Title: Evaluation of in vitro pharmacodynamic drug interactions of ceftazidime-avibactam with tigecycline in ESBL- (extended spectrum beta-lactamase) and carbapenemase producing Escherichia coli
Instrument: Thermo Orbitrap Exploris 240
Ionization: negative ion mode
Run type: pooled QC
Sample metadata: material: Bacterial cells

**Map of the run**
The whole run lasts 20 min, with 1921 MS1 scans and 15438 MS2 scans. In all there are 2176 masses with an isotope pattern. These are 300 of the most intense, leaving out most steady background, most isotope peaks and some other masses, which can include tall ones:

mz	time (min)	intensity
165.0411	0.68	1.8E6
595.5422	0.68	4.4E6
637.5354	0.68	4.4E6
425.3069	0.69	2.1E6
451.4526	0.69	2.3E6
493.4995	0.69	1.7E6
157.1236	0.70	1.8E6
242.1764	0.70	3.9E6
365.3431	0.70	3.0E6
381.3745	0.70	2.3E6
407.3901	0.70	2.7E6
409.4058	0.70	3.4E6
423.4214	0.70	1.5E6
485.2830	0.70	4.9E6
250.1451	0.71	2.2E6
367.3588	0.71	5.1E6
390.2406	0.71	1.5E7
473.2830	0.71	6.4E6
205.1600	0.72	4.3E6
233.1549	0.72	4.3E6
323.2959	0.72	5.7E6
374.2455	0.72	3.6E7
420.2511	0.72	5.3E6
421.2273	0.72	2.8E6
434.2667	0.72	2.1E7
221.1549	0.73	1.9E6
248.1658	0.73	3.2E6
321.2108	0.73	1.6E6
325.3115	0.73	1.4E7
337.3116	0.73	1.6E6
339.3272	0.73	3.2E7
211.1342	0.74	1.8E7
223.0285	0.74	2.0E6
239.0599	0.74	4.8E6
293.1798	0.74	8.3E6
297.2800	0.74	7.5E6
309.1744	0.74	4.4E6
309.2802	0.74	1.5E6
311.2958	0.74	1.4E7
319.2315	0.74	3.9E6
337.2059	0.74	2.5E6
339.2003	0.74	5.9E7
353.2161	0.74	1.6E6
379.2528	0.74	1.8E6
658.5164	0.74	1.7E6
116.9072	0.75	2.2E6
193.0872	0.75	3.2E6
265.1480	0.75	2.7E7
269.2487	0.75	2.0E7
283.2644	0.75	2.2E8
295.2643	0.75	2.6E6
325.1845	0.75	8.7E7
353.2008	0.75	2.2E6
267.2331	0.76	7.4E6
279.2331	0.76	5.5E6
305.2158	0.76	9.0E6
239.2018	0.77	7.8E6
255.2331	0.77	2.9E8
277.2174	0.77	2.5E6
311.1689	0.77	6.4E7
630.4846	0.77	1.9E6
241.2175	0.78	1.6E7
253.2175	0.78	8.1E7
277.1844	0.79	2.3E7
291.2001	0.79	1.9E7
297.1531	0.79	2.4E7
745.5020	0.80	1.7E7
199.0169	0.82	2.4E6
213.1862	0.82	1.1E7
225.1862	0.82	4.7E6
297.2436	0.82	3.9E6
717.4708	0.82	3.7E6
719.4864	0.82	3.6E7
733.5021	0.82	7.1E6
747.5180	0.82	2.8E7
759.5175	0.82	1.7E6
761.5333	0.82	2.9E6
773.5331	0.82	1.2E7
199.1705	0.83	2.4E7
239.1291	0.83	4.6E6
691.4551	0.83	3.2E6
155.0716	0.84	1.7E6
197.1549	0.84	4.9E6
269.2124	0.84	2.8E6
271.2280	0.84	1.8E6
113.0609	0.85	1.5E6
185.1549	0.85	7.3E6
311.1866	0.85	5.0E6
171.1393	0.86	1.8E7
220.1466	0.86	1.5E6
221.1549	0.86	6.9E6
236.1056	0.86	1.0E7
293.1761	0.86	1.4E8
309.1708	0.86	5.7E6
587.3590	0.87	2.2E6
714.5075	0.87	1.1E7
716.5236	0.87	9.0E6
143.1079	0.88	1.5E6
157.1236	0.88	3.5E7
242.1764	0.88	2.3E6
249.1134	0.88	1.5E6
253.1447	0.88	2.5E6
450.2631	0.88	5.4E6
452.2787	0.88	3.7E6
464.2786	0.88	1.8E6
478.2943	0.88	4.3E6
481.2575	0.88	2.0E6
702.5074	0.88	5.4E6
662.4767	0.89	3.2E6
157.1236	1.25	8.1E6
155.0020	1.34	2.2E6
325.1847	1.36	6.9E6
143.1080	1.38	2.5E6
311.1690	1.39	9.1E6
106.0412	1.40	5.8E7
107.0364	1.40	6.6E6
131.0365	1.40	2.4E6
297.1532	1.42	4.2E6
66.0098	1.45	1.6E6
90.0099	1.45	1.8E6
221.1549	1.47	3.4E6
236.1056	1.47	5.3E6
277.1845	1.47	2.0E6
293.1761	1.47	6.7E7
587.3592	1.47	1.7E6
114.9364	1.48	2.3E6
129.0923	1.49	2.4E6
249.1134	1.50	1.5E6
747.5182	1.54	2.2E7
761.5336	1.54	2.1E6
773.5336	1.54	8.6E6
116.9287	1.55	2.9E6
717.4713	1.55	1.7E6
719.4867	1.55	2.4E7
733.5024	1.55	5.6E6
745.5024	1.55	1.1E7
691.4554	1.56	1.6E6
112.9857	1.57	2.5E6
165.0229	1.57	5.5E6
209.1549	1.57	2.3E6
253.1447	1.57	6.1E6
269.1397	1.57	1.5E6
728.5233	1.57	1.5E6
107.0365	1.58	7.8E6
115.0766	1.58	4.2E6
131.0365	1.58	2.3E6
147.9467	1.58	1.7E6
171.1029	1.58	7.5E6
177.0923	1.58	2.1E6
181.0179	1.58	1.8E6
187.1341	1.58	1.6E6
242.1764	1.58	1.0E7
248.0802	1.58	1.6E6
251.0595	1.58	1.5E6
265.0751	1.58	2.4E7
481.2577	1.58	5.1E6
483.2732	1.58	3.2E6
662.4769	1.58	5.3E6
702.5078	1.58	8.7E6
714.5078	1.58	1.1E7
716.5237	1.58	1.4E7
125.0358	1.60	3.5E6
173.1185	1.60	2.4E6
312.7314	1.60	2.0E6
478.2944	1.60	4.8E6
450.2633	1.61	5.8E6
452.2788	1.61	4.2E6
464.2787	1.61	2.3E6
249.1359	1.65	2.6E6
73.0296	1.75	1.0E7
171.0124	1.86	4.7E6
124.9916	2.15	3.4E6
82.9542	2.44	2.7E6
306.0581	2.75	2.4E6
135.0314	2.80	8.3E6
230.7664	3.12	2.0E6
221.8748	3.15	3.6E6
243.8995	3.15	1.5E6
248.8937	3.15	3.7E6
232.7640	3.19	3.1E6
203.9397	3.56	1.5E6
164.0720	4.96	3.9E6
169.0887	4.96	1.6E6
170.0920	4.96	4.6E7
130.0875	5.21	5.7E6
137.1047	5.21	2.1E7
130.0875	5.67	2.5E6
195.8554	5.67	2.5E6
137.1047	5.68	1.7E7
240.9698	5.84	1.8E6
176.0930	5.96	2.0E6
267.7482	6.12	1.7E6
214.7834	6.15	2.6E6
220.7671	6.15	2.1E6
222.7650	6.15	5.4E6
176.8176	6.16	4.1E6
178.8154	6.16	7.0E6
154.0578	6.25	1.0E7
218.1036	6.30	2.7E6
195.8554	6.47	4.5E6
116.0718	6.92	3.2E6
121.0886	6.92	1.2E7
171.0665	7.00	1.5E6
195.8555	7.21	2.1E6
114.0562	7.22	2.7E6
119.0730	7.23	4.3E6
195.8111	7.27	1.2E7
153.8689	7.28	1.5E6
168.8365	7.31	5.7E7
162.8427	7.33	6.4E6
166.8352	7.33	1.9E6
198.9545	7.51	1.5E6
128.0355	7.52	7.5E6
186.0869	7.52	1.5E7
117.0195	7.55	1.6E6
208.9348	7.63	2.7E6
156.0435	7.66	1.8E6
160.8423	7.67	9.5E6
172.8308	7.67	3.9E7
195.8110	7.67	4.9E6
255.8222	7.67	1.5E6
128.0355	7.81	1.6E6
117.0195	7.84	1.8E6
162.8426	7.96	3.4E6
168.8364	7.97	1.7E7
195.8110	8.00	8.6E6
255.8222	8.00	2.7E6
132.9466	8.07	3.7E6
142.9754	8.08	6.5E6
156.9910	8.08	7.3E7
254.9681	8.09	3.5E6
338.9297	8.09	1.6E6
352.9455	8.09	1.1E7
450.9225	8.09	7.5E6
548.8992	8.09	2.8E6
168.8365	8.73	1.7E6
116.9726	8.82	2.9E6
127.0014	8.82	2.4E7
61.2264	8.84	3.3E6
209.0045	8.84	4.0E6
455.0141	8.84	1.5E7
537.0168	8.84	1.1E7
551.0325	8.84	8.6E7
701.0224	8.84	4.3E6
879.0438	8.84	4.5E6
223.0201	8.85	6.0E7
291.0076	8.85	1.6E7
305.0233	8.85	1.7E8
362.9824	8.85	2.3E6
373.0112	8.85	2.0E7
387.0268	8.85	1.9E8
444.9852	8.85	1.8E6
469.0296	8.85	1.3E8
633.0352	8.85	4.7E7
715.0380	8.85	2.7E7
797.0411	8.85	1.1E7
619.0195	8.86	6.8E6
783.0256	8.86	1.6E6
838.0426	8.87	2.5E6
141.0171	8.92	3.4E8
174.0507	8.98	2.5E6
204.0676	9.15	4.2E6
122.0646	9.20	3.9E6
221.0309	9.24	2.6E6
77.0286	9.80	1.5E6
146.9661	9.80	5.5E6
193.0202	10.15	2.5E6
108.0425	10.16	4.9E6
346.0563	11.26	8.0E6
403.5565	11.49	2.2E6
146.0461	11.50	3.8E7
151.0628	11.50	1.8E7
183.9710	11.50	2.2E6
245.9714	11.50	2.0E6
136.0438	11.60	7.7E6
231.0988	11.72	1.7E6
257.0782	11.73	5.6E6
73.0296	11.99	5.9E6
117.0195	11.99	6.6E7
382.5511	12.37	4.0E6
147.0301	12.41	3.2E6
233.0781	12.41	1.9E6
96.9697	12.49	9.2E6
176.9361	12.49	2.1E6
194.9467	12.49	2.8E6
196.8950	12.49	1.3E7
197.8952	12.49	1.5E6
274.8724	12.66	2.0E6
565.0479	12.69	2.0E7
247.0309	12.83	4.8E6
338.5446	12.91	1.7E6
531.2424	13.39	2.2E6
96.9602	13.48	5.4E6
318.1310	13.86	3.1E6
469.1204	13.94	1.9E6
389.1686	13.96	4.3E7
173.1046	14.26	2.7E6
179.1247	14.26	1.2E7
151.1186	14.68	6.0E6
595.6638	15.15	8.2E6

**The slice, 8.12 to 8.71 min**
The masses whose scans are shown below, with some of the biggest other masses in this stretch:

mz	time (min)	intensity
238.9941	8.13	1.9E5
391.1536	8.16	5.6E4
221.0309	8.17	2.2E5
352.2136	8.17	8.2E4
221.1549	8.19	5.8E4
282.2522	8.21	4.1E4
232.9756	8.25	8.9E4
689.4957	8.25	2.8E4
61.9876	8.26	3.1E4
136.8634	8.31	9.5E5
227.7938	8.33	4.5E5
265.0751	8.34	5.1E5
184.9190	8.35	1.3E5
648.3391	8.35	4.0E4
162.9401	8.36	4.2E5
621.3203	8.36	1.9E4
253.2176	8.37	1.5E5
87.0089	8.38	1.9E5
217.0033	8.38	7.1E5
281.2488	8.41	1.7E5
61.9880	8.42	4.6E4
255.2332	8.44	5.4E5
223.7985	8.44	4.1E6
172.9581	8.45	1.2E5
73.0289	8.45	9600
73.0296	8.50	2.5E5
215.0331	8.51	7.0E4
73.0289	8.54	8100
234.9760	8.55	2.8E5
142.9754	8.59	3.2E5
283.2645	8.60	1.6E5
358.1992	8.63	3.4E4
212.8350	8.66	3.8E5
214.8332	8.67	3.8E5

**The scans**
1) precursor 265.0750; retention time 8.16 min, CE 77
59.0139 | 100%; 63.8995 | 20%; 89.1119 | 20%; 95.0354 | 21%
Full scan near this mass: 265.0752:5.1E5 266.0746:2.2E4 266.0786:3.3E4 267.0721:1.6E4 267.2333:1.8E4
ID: Tentative composition C10H17O6S-. A better scan would help confirm this. (p = 0.85).
Peaks: 95.0354 C2H7O4- | 59.0139 C2H3O2-

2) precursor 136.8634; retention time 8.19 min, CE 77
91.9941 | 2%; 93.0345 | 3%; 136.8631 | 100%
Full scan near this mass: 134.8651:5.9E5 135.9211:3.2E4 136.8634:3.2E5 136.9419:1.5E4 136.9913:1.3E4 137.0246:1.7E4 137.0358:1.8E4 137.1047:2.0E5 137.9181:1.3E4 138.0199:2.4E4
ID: Reads as inorganic or metal-containing ion. A better scan would help confirm this. (p = 0.77)

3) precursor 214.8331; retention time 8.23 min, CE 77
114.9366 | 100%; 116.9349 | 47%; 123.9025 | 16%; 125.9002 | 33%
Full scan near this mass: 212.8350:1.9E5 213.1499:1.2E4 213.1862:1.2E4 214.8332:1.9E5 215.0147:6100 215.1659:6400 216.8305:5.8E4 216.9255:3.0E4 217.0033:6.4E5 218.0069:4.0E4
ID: Reads as inorganic or metal-containing ion. (p = 0.80)

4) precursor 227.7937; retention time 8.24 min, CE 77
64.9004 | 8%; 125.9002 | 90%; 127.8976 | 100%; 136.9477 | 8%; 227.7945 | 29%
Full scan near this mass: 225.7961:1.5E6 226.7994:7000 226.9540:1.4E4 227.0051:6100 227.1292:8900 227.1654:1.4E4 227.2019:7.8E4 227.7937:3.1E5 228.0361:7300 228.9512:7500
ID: Reads as inorganic or metal-containing ion. (p = 0.65)

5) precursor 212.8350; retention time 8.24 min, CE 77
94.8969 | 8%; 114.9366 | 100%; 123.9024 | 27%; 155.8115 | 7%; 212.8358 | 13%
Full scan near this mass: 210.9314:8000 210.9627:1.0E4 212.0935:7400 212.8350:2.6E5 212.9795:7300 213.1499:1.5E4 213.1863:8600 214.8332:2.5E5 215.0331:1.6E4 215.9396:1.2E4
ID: Reads as inorganic or metal-containing ion. (p = 0.65)

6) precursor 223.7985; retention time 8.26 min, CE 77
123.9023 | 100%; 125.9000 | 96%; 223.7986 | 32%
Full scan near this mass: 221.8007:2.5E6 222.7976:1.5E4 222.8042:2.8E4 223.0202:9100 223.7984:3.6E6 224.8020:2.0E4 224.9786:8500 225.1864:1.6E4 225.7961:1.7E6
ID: Reads as inorganic or metal-containing ion. A better scan would help confirm this. (p = 0.78)

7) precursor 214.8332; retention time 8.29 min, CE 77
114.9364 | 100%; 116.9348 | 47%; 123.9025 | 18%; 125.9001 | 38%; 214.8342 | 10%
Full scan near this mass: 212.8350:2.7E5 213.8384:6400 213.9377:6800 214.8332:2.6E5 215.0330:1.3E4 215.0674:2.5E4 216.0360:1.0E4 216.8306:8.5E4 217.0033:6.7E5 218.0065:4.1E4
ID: Reads as inorganic or metal-containing ion. (p = 0.80)

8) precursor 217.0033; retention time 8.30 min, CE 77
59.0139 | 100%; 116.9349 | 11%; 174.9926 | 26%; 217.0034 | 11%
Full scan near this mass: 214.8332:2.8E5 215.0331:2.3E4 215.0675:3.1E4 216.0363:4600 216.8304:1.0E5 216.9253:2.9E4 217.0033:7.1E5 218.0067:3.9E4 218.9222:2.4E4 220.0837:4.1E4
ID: Precursor loses C2H2O to 174.9926. Formula candidates: C4H11O6P2-, score 0.38.

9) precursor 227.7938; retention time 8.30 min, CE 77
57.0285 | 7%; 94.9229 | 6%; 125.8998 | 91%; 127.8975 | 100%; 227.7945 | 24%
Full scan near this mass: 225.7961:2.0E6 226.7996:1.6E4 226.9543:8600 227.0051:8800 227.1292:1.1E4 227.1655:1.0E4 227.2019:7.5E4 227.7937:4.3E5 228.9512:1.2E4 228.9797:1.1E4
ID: Reads as inorganic or metal-containing ion. (p = 0.65)

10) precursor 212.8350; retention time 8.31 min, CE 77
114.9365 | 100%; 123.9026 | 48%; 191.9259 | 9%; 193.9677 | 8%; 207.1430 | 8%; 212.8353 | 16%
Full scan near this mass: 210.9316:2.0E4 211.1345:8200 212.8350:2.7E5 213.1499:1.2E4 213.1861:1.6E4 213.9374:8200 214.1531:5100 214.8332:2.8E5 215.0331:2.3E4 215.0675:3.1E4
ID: Reads as inorganic or metal-containing ion. (p = 0.65)

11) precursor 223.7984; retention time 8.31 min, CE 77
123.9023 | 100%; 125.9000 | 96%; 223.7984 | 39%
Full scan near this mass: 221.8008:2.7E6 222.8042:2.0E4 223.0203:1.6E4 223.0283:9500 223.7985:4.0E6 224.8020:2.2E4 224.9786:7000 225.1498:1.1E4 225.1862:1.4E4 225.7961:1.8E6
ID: Reads as inorganic or metal-containing ion. A better scan would help confirm this. (p = 0.78)

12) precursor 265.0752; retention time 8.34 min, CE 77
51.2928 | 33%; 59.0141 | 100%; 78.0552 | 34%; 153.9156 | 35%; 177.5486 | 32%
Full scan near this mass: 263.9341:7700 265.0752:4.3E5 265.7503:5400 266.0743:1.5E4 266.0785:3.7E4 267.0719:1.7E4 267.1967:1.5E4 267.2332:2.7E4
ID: Tentative composition C10H17O6S-. A better scan would help confirm this. Much of the strong signal is not assigned to this ion.

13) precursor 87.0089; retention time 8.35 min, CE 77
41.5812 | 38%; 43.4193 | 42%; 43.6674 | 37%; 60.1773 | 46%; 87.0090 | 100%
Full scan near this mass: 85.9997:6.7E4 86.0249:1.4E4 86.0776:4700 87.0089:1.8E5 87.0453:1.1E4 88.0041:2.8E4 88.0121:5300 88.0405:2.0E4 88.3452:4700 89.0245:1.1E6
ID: Tentative composition C3H3O3-. A better scan would help confirm this. Much of the strong signal is not assigned to this ion.

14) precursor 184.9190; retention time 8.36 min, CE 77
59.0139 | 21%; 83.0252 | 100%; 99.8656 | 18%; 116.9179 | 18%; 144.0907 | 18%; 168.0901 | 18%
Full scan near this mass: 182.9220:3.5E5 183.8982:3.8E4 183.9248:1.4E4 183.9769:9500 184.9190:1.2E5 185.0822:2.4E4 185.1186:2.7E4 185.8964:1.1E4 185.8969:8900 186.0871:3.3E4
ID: No annotation.

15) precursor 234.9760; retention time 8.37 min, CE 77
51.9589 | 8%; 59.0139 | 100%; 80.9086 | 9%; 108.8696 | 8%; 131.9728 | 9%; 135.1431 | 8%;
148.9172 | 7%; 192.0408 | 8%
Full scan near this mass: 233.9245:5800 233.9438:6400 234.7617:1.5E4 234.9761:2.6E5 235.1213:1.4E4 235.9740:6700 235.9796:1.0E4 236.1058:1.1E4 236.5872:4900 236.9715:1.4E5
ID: Reads as inorganic or metal-containing ion. A better scan would help confirm this. (p = 0.78)

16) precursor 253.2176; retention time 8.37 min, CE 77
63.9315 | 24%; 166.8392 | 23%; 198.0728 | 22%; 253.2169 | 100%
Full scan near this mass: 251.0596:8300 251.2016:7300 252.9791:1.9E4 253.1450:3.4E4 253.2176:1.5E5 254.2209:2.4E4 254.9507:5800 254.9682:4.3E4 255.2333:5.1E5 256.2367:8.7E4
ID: Composition C16H29O2-; not identified further.

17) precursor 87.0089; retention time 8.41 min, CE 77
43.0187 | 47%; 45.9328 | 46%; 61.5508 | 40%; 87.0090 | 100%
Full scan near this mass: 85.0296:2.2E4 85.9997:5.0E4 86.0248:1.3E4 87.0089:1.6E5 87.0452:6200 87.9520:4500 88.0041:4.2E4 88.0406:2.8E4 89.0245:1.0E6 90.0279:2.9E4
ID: Composition C3H3O3-; not identified further. A better scan would help confirm this.

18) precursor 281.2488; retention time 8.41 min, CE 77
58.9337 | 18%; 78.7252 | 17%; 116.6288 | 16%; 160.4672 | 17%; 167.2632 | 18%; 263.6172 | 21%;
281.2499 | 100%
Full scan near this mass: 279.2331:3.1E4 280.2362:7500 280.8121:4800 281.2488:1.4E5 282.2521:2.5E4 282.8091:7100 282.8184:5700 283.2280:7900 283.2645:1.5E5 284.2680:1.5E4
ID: Tentative composition C18H33O2-. A better scan would help confirm this. Much of the strong signal is not assigned to this ion.

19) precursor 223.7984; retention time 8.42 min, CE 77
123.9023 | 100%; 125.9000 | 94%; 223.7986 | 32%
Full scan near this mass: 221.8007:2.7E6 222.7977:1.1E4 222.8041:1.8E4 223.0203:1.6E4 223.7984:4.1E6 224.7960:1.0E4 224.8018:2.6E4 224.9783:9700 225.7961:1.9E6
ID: Reads as inorganic or metal-containing ion. A better scan would help confirm this. (p = 0.78)

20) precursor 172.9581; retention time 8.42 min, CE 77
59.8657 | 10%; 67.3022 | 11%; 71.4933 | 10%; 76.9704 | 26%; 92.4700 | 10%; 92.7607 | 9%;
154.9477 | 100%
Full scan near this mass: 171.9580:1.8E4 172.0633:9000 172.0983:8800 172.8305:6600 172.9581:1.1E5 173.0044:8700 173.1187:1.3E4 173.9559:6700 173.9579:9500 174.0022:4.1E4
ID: Reads as inorganic or metal-containing ion. A better scan would help confirm this. (p = 0.78)

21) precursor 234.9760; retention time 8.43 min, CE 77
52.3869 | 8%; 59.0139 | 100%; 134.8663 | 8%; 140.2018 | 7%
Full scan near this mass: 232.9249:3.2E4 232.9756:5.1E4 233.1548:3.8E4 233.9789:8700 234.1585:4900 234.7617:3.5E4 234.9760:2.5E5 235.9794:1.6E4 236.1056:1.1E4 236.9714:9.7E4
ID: Reads as inorganic or metal-containing ion. A better scan would help confirm this. (p = 0.78)

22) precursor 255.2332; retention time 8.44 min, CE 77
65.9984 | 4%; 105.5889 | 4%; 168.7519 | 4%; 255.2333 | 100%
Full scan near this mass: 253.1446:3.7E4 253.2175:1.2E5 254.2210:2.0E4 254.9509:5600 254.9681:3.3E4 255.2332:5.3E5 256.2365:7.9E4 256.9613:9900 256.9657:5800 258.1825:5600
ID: Tentative composition C16H31O2-. A better scan would help confirm this.

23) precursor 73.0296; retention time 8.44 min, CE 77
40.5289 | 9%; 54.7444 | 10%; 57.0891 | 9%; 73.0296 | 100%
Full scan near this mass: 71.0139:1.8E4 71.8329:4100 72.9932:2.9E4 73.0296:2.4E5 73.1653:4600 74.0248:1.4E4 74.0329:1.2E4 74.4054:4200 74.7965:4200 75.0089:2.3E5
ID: Composition C3H5O2-; not identified further. A better scan would help confirm this.

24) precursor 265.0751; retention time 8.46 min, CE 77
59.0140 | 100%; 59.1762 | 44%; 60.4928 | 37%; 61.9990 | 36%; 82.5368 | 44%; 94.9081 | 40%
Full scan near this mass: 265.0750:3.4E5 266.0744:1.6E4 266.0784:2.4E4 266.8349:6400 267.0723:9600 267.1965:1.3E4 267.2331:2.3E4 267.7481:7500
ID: Tentative composition C10H17O6S-. A better scan would help confirm this. Much of the strong signal is not assigned to this ion.

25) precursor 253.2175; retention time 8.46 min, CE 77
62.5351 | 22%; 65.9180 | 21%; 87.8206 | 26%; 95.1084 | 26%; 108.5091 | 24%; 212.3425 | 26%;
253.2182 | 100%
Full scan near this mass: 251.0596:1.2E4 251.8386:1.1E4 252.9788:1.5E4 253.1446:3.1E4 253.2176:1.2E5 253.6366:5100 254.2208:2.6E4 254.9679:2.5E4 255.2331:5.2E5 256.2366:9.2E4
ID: Composition C16H29O2-; not identified further. A better scan would help confirm this. Much of the strong signal is not assigned to this ion.

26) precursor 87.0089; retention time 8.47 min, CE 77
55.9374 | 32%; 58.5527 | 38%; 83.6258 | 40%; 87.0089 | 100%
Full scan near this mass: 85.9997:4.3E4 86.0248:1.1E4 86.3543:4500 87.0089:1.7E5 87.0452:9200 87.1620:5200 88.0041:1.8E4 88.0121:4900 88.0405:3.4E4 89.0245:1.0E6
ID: Tentative composition C3H3O3-. A better scan would help confirm this. Much of the strong signal is not assigned to this ion.

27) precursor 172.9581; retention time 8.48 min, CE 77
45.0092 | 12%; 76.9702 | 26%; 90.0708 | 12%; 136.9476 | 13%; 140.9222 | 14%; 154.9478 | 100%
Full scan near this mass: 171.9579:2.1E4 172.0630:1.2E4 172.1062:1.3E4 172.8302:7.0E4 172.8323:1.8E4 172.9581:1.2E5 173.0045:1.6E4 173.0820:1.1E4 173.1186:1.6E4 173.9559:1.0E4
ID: Reads as inorganic or metal-containing ion. (p = 0.65) The spectrum may be mixed.

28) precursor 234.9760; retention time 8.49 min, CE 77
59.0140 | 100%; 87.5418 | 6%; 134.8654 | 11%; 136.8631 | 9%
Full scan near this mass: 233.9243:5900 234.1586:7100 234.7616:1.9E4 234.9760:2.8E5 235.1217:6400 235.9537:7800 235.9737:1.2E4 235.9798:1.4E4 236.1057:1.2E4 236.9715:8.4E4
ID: Reads as inorganic or metal-containing ion. A better scan would help confirm this. (p = 0.78)

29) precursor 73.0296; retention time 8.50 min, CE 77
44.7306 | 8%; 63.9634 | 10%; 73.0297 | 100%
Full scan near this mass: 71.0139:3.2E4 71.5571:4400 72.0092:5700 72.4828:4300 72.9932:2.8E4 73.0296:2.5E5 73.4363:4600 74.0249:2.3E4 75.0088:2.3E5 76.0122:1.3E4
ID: Composition C3H5O2-; not identified further. A better scan would help confirm this.

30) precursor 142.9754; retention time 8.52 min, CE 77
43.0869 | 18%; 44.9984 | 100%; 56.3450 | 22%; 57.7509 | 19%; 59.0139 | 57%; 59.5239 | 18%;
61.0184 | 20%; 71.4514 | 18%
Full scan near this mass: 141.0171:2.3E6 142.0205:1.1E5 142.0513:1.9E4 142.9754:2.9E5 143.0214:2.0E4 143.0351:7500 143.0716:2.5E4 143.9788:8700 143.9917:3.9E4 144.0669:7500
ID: Reads as salt cluster ion (C3H4O4K-). (p = 0.97)

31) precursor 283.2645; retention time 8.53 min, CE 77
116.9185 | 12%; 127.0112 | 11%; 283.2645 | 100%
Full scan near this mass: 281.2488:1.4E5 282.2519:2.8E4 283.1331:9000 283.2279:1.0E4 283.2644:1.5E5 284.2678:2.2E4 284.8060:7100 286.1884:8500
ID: Composition C18H35O2-; not identified further. A better scan would help confirm this.

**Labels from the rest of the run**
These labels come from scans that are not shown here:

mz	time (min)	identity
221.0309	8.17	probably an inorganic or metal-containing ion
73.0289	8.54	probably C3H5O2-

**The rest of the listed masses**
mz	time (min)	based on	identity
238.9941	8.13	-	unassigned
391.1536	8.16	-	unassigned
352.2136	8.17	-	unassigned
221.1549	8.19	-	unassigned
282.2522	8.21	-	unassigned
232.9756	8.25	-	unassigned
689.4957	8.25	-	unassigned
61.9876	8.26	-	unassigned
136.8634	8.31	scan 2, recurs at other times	probably an inorganic or metal-containing ion (perhaps background, or a peak's tail)
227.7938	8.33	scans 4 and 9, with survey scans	probably an isotope peak of 225.7961
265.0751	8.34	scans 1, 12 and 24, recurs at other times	tentatively C10H17O6S- (perhaps background, or a peak's tail)
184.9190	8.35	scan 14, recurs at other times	unassigned (perhaps background, or a peak's tail)
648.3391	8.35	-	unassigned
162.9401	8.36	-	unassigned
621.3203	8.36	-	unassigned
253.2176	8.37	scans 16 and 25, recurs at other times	probably C16H29O2- (perhaps background, or a peak's tail)
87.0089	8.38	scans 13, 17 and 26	tentatively C3H3O3- (the spectrum may be mixed)
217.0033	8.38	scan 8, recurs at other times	unassigned (perhaps background, or a peak's tail)
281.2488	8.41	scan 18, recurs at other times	tentatively C18H33O2- (the spectrum may be mixed) (perhaps background, or a peak's tail)
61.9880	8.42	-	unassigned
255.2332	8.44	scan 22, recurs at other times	tentatively C16H31O2- (perhaps background, or a peak's tail)
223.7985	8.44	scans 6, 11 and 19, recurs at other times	probably an inorganic or metal-containing ion (perhaps background, or a peak's tail)
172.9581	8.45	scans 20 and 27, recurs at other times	probably an inorganic or metal-containing ion (perhaps background, or a peak's tail)
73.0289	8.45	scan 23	probably C3H5O2-
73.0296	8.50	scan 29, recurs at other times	probably C3H5O2- (perhaps background, or a peak's tail)
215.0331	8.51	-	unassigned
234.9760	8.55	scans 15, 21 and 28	probably an inorganic or metal-containing ion
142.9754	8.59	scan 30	probably a salt cluster ion
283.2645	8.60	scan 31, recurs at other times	probably C18H35O2- (perhaps background, or a peak's tail)
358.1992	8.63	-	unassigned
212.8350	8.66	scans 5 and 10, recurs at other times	probably an inorganic or metal-containing ion (perhaps background, or a peak's tail)
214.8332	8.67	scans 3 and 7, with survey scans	probably an isotope peak of 212.8350